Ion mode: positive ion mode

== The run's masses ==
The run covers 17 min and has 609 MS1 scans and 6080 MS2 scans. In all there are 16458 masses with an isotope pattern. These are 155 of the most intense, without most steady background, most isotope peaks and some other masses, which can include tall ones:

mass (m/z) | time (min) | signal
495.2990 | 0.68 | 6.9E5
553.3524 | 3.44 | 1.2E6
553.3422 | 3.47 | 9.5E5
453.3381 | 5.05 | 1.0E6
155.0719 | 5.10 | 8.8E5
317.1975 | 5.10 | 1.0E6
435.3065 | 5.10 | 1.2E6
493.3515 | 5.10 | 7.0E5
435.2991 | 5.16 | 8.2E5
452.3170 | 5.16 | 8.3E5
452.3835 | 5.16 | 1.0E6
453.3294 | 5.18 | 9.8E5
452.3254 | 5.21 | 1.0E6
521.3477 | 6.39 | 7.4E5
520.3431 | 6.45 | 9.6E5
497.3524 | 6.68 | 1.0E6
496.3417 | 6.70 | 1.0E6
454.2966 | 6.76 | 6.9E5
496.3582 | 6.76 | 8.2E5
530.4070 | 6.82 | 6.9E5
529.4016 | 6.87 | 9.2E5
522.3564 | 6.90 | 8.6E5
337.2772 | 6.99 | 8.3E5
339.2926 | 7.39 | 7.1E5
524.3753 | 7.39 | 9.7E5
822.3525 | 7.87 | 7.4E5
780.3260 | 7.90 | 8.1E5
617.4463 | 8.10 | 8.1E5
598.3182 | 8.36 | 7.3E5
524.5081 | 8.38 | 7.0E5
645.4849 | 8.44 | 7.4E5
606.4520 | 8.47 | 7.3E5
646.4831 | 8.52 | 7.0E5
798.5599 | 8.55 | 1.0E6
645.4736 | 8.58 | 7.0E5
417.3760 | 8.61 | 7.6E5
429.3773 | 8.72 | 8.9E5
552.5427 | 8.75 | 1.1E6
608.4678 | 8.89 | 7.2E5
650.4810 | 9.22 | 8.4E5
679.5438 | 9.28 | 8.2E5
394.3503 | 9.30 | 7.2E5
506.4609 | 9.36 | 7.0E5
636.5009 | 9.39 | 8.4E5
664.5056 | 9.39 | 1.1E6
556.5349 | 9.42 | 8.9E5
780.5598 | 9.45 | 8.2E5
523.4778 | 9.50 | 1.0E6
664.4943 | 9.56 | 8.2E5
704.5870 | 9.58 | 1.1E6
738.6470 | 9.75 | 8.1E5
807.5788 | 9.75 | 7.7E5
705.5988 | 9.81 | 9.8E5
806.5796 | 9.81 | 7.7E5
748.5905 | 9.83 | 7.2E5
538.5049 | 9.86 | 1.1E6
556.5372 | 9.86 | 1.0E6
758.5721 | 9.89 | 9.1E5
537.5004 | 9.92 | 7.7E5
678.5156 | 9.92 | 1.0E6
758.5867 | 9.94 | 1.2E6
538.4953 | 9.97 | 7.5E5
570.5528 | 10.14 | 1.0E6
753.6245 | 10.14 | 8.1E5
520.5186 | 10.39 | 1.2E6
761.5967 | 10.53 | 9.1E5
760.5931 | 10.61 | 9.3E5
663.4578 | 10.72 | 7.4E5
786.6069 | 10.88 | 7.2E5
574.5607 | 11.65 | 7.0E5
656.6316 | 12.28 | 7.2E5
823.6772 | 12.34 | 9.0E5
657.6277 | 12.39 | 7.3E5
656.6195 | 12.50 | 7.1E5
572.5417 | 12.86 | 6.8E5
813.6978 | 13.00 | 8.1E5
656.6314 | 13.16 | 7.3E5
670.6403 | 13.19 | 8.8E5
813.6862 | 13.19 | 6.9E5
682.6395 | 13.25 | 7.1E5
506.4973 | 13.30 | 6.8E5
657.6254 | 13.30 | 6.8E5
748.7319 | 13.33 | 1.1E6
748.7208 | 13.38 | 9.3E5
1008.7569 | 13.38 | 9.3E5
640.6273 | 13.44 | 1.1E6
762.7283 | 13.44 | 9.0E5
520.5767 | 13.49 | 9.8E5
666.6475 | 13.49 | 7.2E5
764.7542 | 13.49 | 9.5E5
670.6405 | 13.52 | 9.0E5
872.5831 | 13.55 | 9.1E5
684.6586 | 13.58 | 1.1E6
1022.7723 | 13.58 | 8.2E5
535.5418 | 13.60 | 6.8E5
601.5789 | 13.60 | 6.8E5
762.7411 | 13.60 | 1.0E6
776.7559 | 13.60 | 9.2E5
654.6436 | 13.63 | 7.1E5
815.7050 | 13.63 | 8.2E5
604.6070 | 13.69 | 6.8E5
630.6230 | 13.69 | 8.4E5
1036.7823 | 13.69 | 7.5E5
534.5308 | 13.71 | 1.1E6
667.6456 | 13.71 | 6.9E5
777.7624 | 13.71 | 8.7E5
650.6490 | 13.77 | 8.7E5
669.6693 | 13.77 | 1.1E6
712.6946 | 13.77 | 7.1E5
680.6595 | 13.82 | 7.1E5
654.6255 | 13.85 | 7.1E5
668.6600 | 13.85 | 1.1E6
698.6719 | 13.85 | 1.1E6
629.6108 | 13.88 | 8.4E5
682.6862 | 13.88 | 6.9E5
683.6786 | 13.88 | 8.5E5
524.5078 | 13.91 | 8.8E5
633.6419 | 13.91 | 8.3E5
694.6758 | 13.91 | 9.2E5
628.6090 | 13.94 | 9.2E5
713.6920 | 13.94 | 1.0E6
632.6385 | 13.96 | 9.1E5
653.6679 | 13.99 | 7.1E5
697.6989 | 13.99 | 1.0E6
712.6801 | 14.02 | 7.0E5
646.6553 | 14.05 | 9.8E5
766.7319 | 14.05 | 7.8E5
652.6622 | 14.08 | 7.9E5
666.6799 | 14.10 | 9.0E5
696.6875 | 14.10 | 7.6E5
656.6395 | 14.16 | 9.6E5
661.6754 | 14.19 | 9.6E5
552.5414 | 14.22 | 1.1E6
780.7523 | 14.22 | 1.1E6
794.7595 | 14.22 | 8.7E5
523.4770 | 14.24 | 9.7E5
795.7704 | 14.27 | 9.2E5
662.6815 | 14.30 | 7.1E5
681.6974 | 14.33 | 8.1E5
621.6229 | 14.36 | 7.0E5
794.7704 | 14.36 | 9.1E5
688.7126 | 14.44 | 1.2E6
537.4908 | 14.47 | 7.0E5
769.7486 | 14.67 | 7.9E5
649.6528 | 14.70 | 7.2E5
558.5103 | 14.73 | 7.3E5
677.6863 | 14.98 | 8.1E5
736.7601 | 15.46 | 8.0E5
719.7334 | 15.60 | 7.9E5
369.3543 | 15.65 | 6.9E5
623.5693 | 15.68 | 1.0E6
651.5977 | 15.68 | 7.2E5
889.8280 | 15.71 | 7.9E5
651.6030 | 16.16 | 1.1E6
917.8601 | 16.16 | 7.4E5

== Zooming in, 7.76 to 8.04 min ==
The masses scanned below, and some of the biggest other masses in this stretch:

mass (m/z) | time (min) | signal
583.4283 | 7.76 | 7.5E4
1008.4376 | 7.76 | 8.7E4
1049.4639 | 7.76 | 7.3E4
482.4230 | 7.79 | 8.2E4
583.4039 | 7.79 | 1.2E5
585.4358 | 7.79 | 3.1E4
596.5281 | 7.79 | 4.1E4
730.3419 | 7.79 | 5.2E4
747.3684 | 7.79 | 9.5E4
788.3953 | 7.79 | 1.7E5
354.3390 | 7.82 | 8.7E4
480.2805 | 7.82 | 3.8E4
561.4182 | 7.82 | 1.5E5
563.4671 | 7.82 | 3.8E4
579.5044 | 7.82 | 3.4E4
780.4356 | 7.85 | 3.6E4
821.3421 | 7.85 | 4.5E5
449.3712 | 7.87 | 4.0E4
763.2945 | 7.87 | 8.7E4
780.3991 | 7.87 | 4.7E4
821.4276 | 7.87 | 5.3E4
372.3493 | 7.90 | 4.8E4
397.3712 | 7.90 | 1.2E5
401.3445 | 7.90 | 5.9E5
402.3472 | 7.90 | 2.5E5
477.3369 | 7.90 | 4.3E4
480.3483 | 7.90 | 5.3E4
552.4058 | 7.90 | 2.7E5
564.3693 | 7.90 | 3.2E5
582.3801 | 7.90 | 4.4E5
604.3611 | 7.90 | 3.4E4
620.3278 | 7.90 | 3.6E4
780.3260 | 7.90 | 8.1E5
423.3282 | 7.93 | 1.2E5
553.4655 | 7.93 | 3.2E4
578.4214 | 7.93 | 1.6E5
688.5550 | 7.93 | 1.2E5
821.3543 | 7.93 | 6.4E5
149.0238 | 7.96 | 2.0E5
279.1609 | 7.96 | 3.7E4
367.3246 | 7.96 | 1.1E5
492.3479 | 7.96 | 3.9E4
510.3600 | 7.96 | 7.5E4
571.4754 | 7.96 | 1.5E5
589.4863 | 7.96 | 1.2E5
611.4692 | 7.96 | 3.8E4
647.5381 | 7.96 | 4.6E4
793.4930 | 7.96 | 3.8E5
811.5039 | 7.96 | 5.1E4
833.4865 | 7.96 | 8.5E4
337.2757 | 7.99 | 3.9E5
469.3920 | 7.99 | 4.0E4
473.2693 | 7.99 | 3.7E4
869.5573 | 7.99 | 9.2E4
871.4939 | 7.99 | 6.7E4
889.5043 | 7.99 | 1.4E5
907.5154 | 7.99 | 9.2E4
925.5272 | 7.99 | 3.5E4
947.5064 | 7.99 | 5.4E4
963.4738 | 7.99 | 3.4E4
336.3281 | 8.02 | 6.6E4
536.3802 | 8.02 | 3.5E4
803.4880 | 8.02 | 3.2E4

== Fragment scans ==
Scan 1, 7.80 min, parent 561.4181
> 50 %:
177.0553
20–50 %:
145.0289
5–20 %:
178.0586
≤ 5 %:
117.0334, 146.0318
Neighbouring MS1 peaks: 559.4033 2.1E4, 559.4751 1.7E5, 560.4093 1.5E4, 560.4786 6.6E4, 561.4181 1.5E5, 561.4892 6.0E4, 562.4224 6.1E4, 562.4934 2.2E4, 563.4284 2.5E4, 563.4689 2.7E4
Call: Ion formula probably C34H57O6+. Likely class: Cinnamic acids and derivatives.
Annotated peaks: 177.0553 C10H9O3+; 145.0289 C9H5O2+; 117.0334 C8H5O+

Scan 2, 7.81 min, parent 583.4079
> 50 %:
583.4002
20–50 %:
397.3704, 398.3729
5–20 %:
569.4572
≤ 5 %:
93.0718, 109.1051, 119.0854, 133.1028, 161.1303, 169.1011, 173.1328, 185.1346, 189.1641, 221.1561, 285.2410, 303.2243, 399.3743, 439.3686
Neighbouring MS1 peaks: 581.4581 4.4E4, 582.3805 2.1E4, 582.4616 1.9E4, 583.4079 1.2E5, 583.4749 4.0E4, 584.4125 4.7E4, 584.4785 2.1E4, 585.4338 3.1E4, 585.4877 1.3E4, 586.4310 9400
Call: By mass alone: 173.1328 C13H17+, 169.1011 C13H13+, 119.0854 C9H11+.

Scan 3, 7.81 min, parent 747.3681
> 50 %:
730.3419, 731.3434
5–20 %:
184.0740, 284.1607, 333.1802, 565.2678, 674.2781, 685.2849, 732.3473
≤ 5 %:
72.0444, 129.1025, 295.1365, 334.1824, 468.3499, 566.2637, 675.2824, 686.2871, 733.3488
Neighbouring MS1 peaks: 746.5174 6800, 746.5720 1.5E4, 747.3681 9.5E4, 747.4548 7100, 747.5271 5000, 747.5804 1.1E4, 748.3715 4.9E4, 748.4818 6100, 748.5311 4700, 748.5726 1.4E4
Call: Neutral losses: NH3 to 730.3419. Tentative formulas, best first: C37H55N4O10S+ 0.16; C45H51N2O8+ 0.12; C43H53F2N2O5S+ 0.10.

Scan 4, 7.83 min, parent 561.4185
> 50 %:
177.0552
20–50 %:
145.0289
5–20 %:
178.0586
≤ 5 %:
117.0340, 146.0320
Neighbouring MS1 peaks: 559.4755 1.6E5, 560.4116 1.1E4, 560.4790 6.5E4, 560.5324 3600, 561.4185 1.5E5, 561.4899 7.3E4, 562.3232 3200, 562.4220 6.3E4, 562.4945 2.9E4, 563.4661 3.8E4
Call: Ion formula probably C34H57O6+. Likely class: Cinnamic acids and derivatives.
Annotated peaks: 177.0552 C10H9O3+; 145.0289 C9H5O2+; 117.0340 C8H5O+

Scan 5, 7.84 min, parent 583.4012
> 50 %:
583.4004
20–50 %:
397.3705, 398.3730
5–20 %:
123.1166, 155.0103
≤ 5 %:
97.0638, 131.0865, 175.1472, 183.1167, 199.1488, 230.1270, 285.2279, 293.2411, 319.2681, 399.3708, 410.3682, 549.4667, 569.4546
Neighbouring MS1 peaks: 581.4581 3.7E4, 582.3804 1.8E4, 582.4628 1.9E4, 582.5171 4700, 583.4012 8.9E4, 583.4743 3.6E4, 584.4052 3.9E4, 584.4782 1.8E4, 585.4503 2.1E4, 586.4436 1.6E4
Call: Ion C34H56NaO6+, likely [M+Na]+ of C34H56O6; structure open. This ion alone may not settle the call.
Annotated peaks: 583.4004 precursor; 397.3705 C25H49O3+; 199.1488 C15H19+; 183.1167 C14H15+; 131.0865 C10H11+; 123.1166 C9H15+; 97.0638 C4H10NaO+

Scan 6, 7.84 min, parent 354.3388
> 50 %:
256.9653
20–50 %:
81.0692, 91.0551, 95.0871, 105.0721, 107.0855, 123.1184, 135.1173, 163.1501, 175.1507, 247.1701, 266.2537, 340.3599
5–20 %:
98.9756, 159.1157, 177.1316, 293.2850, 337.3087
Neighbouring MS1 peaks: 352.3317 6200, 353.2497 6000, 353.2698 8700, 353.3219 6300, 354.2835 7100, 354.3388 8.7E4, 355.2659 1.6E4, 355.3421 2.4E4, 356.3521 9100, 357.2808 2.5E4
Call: Ion formula probably C22H44NO2+. This spectrum alone may not be enough to confirm it. Some main peaks are unassigned, so the spectrum may be mixed.

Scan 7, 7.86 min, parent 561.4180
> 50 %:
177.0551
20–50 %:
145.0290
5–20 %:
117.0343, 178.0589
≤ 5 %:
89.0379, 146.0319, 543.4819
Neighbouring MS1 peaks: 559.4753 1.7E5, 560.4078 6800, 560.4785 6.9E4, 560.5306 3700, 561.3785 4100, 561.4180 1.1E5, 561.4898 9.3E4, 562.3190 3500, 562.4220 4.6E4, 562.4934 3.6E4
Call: Ion formula probably C34H57O6+. Likely class: Cinnamic acids and derivatives. The spectrum may be mixed.
Annotated peaks: 177.0551 C10H9O3+; 145.0290 C9H5O2+; 117.0343 C8H5O+

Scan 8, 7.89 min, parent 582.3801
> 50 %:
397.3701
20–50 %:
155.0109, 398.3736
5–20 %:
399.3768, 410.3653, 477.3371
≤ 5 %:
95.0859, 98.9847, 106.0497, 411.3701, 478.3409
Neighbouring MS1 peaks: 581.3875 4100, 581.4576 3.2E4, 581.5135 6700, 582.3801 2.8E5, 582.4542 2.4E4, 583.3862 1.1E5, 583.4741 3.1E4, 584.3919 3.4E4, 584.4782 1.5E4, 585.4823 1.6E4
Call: Composition C28H57NO9P+; not identified further. Likely class: Glycerophospholipids.
Annotated peaks: 477.3371 C25H50O6P+; 410.3653 C25H48NO3+; 397.3701 C25H49O3+; 155.0109 C3H8O5P+

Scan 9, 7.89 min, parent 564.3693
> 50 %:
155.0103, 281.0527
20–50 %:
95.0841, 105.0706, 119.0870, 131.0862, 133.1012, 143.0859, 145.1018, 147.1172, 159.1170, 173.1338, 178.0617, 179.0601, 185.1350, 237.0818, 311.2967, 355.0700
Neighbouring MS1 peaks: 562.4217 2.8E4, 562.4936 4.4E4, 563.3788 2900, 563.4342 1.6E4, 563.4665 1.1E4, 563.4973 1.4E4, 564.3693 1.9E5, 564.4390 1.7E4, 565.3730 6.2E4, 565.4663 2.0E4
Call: By mass alone: 173.1338 C13H17+, 159.1170 C12H15+, 147.1172 C11H15+, 145.1018 C11H13+, 143.0859 C11H11+, 133.1012 C10H13+, 131.0862 C10H11+, 119.0870 C9H11+, 105.0706 C8H9+.

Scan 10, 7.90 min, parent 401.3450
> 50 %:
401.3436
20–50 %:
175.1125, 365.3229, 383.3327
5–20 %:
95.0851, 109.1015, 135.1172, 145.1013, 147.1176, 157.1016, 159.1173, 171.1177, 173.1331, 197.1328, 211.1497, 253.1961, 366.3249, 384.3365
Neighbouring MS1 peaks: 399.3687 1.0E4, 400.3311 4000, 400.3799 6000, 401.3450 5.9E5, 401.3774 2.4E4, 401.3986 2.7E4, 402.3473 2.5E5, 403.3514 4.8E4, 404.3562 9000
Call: Ion C27H45O2+, likely [M+H]+ of C27H44O2; structure open. Likely class: Steroids and steroid derivatives.
Annotated peaks: 401.3436 precursor; 383.3327 C27H43O+ (H2O lost); 365.3229 C27H41+ (2 H2O lost); 211.1497 C16H19+; 197.1328 C15H17+; 175.1125 C12H15O+; 173.1331 C13H17+; 171.1177 C13H15+; 159.1173 C12H15+; 157.1016 C12H13+; 147.1176 C11H15+; 145.1013 C11H13+; 135.1172 C10H15+; 109.1015 C8H13+; 95.0851 C7H11+

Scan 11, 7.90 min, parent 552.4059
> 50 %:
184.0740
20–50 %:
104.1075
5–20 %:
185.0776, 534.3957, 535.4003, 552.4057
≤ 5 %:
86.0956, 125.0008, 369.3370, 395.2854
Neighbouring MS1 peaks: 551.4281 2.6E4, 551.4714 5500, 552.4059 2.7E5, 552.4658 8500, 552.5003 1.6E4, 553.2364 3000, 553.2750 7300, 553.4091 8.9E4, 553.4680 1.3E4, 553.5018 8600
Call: Level 3: LPC 20:0 | C28H58NO7P | [M+H]+. Branching and the place of the chain on the backbone are not determined.
Annotated peaks: 552.4057 precursor; 534.3957 C28H57NO6P+ (H2O lost); 184.0740 C5H15NO4P+; 104.1075 C5H14NO+

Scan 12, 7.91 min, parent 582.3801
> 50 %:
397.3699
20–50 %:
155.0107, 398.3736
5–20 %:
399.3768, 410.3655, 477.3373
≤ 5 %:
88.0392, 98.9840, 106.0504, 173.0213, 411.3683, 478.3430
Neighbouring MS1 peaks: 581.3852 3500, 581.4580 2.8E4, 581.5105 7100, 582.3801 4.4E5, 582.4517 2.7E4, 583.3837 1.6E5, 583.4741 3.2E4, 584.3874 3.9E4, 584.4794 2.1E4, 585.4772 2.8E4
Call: Composition C28H57NO9P+; not identified further. Likely class: Glycerophospholipids.
Annotated peaks: 477.3373 C25H50O6P+; 410.3655 C25H48NO3+; 397.3699 C25H49O3+; 155.0107 C3H8O5P+

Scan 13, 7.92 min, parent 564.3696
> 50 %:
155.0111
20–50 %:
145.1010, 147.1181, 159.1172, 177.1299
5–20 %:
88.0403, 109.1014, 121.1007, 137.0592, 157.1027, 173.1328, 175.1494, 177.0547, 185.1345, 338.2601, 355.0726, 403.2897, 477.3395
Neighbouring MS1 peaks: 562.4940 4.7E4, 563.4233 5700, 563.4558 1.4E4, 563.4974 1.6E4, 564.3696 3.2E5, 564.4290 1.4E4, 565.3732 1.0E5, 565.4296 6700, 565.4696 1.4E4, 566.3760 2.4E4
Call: By mass alone: 173.1328 C13H17+, 159.1172 C12H15+, 157.1027 C12H13+, 147.1181 C11H15+, 145.1010 C11H13+, 109.1014 C8H13+, 88.0403 C3H6NO2+.

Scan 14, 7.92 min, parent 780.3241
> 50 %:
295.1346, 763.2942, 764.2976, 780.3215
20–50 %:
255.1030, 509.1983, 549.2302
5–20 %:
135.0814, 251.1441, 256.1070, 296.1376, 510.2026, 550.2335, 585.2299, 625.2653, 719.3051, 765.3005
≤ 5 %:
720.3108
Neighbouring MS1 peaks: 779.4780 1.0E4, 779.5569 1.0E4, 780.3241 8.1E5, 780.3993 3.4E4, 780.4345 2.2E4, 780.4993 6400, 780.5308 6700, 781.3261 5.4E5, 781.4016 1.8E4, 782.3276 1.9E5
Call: Neutral losses: NH3 to 763.2942. By mass alone: 135.0814 C9H11O+.

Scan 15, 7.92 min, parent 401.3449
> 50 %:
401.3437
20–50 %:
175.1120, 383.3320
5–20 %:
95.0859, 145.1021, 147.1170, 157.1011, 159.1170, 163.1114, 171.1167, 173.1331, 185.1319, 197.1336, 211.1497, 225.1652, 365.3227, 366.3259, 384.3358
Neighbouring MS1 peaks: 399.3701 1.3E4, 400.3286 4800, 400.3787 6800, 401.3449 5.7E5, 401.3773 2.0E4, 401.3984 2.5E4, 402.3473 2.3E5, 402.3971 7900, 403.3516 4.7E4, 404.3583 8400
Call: Ion C27H45O2+, likely [M+H]+ of C27H44O2; structure open. Likely class: Steroids and steroid derivatives.
Annotated peaks: 401.3437 precursor; 383.3320 C27H43O+ (H2O lost); 365.3227 C27H41+ (2 H2O lost); 211.1497 C16H19+; 197.1336 C15H17+; 185.1319 C14H17+; 175.1120 C12H15O+; 173.1331 C13H17+; 171.1167 C13H15+; 163.1114 C11H15O+; 159.1170 C12H15+; 157.1011 C12H13+; 147.1170 C11H15+; 145.1021 C11H13+; 95.0859 C7H11+

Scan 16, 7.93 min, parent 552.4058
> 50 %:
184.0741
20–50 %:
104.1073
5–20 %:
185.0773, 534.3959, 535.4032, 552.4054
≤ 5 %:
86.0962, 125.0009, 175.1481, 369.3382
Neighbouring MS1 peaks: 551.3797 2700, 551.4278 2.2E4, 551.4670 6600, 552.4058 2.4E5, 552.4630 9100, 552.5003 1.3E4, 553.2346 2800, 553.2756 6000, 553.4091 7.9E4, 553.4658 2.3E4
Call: [M+H]+ of LPC 20:0, C28H58NO7P (rule-based lipid annotation).
Annotated peaks: 552.4054 precursor; 534.3959 C28H57NO6P+ (H2O lost); 184.0741 C5H15NO4P+; 104.1073 C5H14NO+

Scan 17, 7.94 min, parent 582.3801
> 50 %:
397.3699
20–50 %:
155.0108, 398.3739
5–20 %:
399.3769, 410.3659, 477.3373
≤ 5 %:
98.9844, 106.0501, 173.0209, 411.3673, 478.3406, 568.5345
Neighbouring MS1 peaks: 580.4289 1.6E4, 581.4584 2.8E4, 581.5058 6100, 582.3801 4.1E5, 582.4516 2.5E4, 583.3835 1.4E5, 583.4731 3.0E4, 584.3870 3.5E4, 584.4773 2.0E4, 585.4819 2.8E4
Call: Composition C28H57NO9P+; not identified further. Likely class: Glycerophospholipids.
Annotated peaks: 477.3373 C25H50O6P+; 410.3659 C25H48NO3+; 397.3699 C25H49O3+; 155.0108 C3H8O5P+

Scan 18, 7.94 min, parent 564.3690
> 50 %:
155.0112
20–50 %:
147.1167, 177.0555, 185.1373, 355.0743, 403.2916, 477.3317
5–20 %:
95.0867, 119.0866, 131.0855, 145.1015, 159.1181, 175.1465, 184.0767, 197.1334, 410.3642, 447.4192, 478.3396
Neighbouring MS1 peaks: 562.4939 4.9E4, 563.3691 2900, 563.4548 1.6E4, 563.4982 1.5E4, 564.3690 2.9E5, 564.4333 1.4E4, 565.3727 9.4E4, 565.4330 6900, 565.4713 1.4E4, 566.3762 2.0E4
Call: Tentatively the lipid LPS 22:0 (C28H56NO9P, [M+H-H2O]+). This ion alone may not settle the call.
Annotated peaks: 410.3642 C25H48NO3+; 197.1334 C15H17+; 184.0767 C12H10NO+; 177.0555 C10H9O3+; 159.1181 C12H15+; 155.0112 C3H8O5P+; 147.1167 C11H15+; 145.1015 C11H13+; 131.0855 C10H11+; 119.0866 C9H11+; 95.0867 C7H11+

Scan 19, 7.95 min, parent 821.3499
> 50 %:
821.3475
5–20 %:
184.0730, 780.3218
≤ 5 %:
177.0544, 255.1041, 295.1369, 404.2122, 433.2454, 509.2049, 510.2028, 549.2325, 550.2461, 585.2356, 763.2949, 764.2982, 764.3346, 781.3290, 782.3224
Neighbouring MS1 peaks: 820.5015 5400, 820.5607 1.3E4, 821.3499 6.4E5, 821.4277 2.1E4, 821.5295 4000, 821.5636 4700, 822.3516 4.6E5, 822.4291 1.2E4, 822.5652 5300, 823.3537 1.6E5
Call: Unknown.

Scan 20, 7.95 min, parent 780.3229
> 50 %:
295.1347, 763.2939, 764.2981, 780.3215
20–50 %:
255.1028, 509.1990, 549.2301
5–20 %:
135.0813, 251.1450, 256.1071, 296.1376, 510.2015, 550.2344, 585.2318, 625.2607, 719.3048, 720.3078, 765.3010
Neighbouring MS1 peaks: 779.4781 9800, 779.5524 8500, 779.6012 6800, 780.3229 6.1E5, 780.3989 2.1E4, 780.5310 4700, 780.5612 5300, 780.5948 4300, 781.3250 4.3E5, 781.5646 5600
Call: Neutral losses: NH3 to 763.2939. By mass alone: 135.0813 C9H11O+.

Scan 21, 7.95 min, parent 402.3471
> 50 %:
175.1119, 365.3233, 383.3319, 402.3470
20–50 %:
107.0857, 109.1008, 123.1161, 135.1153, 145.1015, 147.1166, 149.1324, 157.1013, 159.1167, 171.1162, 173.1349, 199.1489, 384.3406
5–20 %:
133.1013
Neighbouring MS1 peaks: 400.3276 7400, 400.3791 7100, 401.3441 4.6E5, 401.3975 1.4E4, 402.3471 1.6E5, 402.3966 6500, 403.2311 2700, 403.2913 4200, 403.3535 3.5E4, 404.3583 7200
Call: Ion C27H45O2+, likely [M+H]+ of C27H44O2; structure open. Likely class: Steroids and steroid derivatives. What was isolated is the M+1 isotope of that ion.

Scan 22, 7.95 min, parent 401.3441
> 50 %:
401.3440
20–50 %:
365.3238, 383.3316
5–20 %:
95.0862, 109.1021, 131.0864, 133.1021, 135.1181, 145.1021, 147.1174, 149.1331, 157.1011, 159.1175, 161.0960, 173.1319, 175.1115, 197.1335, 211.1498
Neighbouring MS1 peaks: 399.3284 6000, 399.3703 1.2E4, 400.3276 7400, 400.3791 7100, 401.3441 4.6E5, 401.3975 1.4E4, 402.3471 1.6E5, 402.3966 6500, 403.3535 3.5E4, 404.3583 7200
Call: Ion C27H45O2+, likely [M+H]+ of C27H44O2; structure open.
Chance of each structure for C27H44O2 [M+H]+: 7-Oxocholesterol, CC(C)CCCC(C)C1CCC2C3C(=O)C=C4CC(O)CCC4(C)C3CCC12C 0.19; CC(C)CCCC(C)C1CCC2C3CC=C4CC(O)CC(=O)C4(C)C3CCC12C 0.07; CC(C)CCCC(C)C1C(=O)CC2C3CC=C4CC(O)CCC4(C)C3CCC21C 0.05; alfacalcidol, C=C1C(=CC=C2CCCC3(C)C2CCC3C(C)CCCC(C)C)CC(O)CC1O 0.04; CC(C)CCCC(C)C1C2OC2C2C3CC=C4CC(O)CCC4(C)C3CCC12C 0.04; other 0.61
Annotated peaks: 401.3440 precursor; 383.3316 C27H43O+ (H2O lost); 365.3238 C27H41+ (2 H2O lost); 211.1498 C16H19+; 197.1335 C15H17+; 175.1115 C12H15O+; 161.0960 C11H13O+; 159.1175 C12H15+; 157.1011 C12H13+; 149.1331 C11H17+; 147.1174 C11H15+; 145.1021 C11H13+; 135.1181 C10H15+; 133.1021 C10H13+; 131.0864 C10H11+; 109.1021 C8H13+; 95.0862 C7H11+

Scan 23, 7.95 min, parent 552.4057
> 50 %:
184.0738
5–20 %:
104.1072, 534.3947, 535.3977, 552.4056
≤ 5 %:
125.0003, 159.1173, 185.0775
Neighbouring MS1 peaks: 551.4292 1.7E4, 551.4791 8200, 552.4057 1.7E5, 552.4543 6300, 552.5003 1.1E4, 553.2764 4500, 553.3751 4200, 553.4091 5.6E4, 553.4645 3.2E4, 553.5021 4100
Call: Level 3: LPC 20:0 | C28H58NO7P | [M+H]+.
Annotated peaks: 552.4056 precursor; 534.3947 C28H57NO6P+ (H2O lost); 184.0738 C5H15NO4P+; 104.1072 C5H14NO+

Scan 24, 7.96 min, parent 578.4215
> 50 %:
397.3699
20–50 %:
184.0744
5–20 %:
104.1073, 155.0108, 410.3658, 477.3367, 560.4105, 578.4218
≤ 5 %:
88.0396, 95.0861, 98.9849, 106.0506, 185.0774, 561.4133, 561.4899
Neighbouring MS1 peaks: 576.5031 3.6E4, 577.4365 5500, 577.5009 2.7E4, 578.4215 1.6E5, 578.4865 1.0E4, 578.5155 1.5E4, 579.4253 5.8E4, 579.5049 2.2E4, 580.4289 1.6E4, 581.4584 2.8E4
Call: Tentatively the lipid LPC 22:1 (C30H60NO7P, [M+H]+).
Annotated peaks: 578.4218 precursor; 560.4105 C30H59NO6P+ (H2O lost); 477.3367 C25H50O6P+; 410.3658 C25H48NO3+; 397.3699 C25H49O3+; 184.0744 C5H15NO4P+; 155.0108 C3H8O5P+; 104.1073 C5H14NO+

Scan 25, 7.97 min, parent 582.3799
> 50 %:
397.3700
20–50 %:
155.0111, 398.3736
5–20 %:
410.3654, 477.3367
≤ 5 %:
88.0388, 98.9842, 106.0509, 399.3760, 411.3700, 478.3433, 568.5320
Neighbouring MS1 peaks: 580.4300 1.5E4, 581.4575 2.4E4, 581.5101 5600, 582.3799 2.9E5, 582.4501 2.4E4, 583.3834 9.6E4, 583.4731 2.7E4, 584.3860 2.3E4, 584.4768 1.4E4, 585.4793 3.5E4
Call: Composition C28H57NO9P+; not identified further. Likely class: Glycerophospholipids.
Annotated peaks: 477.3367 C25H50O6P+; 410.3654 C25H48NO3+; 397.3700 C25H49O3+; 155.0111 C3H8O5P+

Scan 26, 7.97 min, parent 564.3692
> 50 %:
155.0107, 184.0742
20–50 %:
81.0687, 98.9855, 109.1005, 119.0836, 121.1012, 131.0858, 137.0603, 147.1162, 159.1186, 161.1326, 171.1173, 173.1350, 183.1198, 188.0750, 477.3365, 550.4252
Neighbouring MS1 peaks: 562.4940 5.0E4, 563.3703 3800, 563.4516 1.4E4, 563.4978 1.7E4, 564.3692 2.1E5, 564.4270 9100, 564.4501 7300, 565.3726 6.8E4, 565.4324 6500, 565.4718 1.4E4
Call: Tentatively the lipid LPS 22:0 (C28H56NO9P, [M+H-H2O]+). This ion alone may not settle the call.
Annotated peaks: 477.3365 C25H50O6P+ (C3H5NO2 lost); 184.0742 C5H15NO4P+; 171.1173 C13H15+; 161.1326 C12H17+; 155.0107 C3H8O5P+; 137.0603 C8H9O2+; 131.0858 C10H11+; 121.1012 C9H13+; 109.1005 C8H13+; 98.9855 H4O4P+

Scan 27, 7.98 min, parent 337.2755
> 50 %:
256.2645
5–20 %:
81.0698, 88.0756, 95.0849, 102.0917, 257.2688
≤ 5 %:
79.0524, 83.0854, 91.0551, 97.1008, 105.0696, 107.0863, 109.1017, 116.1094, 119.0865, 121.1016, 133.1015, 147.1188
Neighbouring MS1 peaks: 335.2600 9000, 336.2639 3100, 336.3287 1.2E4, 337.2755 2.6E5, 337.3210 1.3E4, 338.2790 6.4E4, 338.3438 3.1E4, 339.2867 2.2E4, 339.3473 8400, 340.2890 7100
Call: Ion formula probably C21H37O3+. This spectrum alone may not be enough to confirm it. Some main peaks are unassigned, so the spectrum may be mixed.

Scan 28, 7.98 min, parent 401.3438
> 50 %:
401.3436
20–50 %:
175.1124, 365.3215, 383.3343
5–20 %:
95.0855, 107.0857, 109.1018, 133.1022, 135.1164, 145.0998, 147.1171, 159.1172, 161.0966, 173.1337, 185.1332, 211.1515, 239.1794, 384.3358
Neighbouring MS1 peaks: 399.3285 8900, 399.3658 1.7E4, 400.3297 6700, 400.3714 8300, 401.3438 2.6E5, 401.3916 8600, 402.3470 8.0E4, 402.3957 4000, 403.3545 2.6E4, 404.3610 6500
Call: Ion C27H45O2+, likely [M+H]+ of C27H44O2; structure open.
Chance of each structure for C27H44O2 [M+H]+: 7-Oxocholesterol, CC(C)CCCC(C)C1CCC2C3C(=O)C=C4CC(O)CCC4(C)C3CCC12C 0.42; CC(C)CCCC(C)C1CC(=O)C2C3CC=C4CC(O)CCC4(C)C3CCC12C 0.12; cholesta-5,7-dien-3beta,25-diol, CC(CCCC(C)(C)O)C1CCC2C3=CC=C4CC(O)CCC4(C)C3CCC21C 0.04; other 0.42
Annotated peaks: 401.3436 precursor; 383.3343 C27H43O+ (H2O lost); 365.3215 C27H41+ (2 H2O lost); 185.1332 C14H17+; 175.1124 C12H15O+; 173.1337 C13H17+; 161.0966 C11H13O+; 159.1172 C12H15+; 147.1171 C11H15+; 135.1164 C10H15+; 133.1022 C10H13+; 109.1018 C8H13+; 107.0857 C8H11+; 95.0855 C7H11+

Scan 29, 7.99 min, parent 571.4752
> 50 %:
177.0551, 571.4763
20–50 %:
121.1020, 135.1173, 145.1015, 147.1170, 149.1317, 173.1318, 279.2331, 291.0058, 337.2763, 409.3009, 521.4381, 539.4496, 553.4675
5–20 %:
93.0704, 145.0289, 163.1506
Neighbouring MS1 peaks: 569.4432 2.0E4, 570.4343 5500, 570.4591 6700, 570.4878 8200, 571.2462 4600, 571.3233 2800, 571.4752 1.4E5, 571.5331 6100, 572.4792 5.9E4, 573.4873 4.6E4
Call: Ion formula probably C37H63O4+.
Annotated peaks: 571.4763 precursor; 539.4496 C36H59O3+ (CH4O lost); 521.4381 C36H57O2+; 337.2763 C21H37O3+; 279.2331 C18H31O2+; 177.0551 C10H9O3+; 147.1170 C11H15+; 145.1015 C11H13+; 145.0289 C9H5O2+; 135.1173 C10H15+; 121.1020 C9H13+; 93.0704 C7H9+

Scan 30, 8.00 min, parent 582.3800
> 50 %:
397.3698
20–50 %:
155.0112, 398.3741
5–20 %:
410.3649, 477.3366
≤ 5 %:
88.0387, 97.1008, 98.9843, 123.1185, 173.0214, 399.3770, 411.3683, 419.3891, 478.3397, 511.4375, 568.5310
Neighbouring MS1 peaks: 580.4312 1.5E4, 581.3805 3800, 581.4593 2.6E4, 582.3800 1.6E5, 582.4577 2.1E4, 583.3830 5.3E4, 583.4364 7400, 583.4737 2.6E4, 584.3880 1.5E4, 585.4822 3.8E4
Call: Composition C28H57NO9P+; not identified further.
Annotated peaks: 477.3366 C25H50O6P+; 410.3649 C25H48NO3+; 397.3698 C25H49O3+; 155.0112 C3H8O5P+

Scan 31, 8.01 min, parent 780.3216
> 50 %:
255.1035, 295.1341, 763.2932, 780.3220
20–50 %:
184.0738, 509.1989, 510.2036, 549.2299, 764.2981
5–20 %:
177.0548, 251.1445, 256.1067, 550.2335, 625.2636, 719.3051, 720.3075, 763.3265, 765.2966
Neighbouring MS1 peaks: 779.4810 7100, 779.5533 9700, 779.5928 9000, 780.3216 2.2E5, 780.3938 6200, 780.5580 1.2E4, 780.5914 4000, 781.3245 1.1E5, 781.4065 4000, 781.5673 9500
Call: Neutral losses: NH3 to 763.2932.

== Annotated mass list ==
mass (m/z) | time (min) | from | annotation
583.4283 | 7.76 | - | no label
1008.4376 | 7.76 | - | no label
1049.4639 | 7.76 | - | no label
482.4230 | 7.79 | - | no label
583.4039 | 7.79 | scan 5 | probably C34H56O6 [M+Na]+
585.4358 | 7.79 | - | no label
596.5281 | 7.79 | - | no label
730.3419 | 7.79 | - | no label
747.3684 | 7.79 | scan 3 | no label
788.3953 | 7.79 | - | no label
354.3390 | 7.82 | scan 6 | tentatively C22H44NO2+ (the spectrum may be mixed)
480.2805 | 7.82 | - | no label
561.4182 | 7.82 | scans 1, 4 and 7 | tentatively C34H57O6+
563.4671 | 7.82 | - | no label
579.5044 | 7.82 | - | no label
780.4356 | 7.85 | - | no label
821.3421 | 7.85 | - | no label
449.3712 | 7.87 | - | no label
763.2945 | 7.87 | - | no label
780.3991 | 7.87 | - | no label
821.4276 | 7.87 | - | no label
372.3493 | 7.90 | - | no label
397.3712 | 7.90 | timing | probably an in-source fragment of the molecule that gives 578.4214 (tentatively LPC 22:1)
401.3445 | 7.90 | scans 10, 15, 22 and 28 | probably C27H44O2 [M+H]+
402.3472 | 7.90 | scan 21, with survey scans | probably an isotope peak of 401.3445
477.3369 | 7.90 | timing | probably an in-source fragment of the molecule that gives 578.4214 (tentatively LPC 22:1)
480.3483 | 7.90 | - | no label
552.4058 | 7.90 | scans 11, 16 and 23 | LPC 20:0, C28H58NO7P [M+H]+
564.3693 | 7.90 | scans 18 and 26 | tentatively LPS 22:0, C28H56NO9P [M+H-H2O]+
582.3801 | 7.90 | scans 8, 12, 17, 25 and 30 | C28H57NO9P+
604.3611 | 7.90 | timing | probably [M+Na]+ of the molecule that gives 564.3693 (tentatively LPS 22:0)
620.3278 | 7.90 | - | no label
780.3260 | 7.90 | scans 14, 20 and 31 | no label
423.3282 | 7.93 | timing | probably [M+Na]+ of the molecule that gives 401.3445 (C27H44O2)
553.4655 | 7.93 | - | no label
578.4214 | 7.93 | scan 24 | tentatively LPC 22:1, C30H60NO7P [M+H]+
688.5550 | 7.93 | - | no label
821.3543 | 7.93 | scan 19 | no label
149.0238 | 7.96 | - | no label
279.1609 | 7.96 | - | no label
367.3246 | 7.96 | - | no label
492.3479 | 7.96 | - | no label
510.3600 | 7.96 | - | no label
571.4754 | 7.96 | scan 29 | tentatively C37H63O4+
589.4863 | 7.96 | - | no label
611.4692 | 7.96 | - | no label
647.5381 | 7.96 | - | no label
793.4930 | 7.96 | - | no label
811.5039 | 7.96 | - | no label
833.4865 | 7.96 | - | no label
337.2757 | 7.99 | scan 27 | tentatively C21H37O3+ (the spectrum may be mixed)
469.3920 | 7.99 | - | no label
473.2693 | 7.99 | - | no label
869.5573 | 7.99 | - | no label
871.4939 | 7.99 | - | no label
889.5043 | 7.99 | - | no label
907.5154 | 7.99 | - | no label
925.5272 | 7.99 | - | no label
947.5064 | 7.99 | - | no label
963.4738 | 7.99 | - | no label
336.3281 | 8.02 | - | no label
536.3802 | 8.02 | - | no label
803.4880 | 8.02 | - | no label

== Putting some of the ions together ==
- At 7.90 min, 2 masses probably come from one molecule, tentatively LPS 22:0 (C28H56NO9P): 564.3693 [M+H-H2O]+ and 604.3611 [M+Na]+.
- At 7.90 min, 2 masses probably come from one molecule, C27H44O2: 401.3445 [M+H]+ and 423.3282 [M+Na]+.
- At 7.93 min, 3 masses probably come from one molecule, tentatively LPC 22:1 (C30H60NO7P): 578.4214 [M+H]+, 397.3712 fragment and 477.3369 fragment.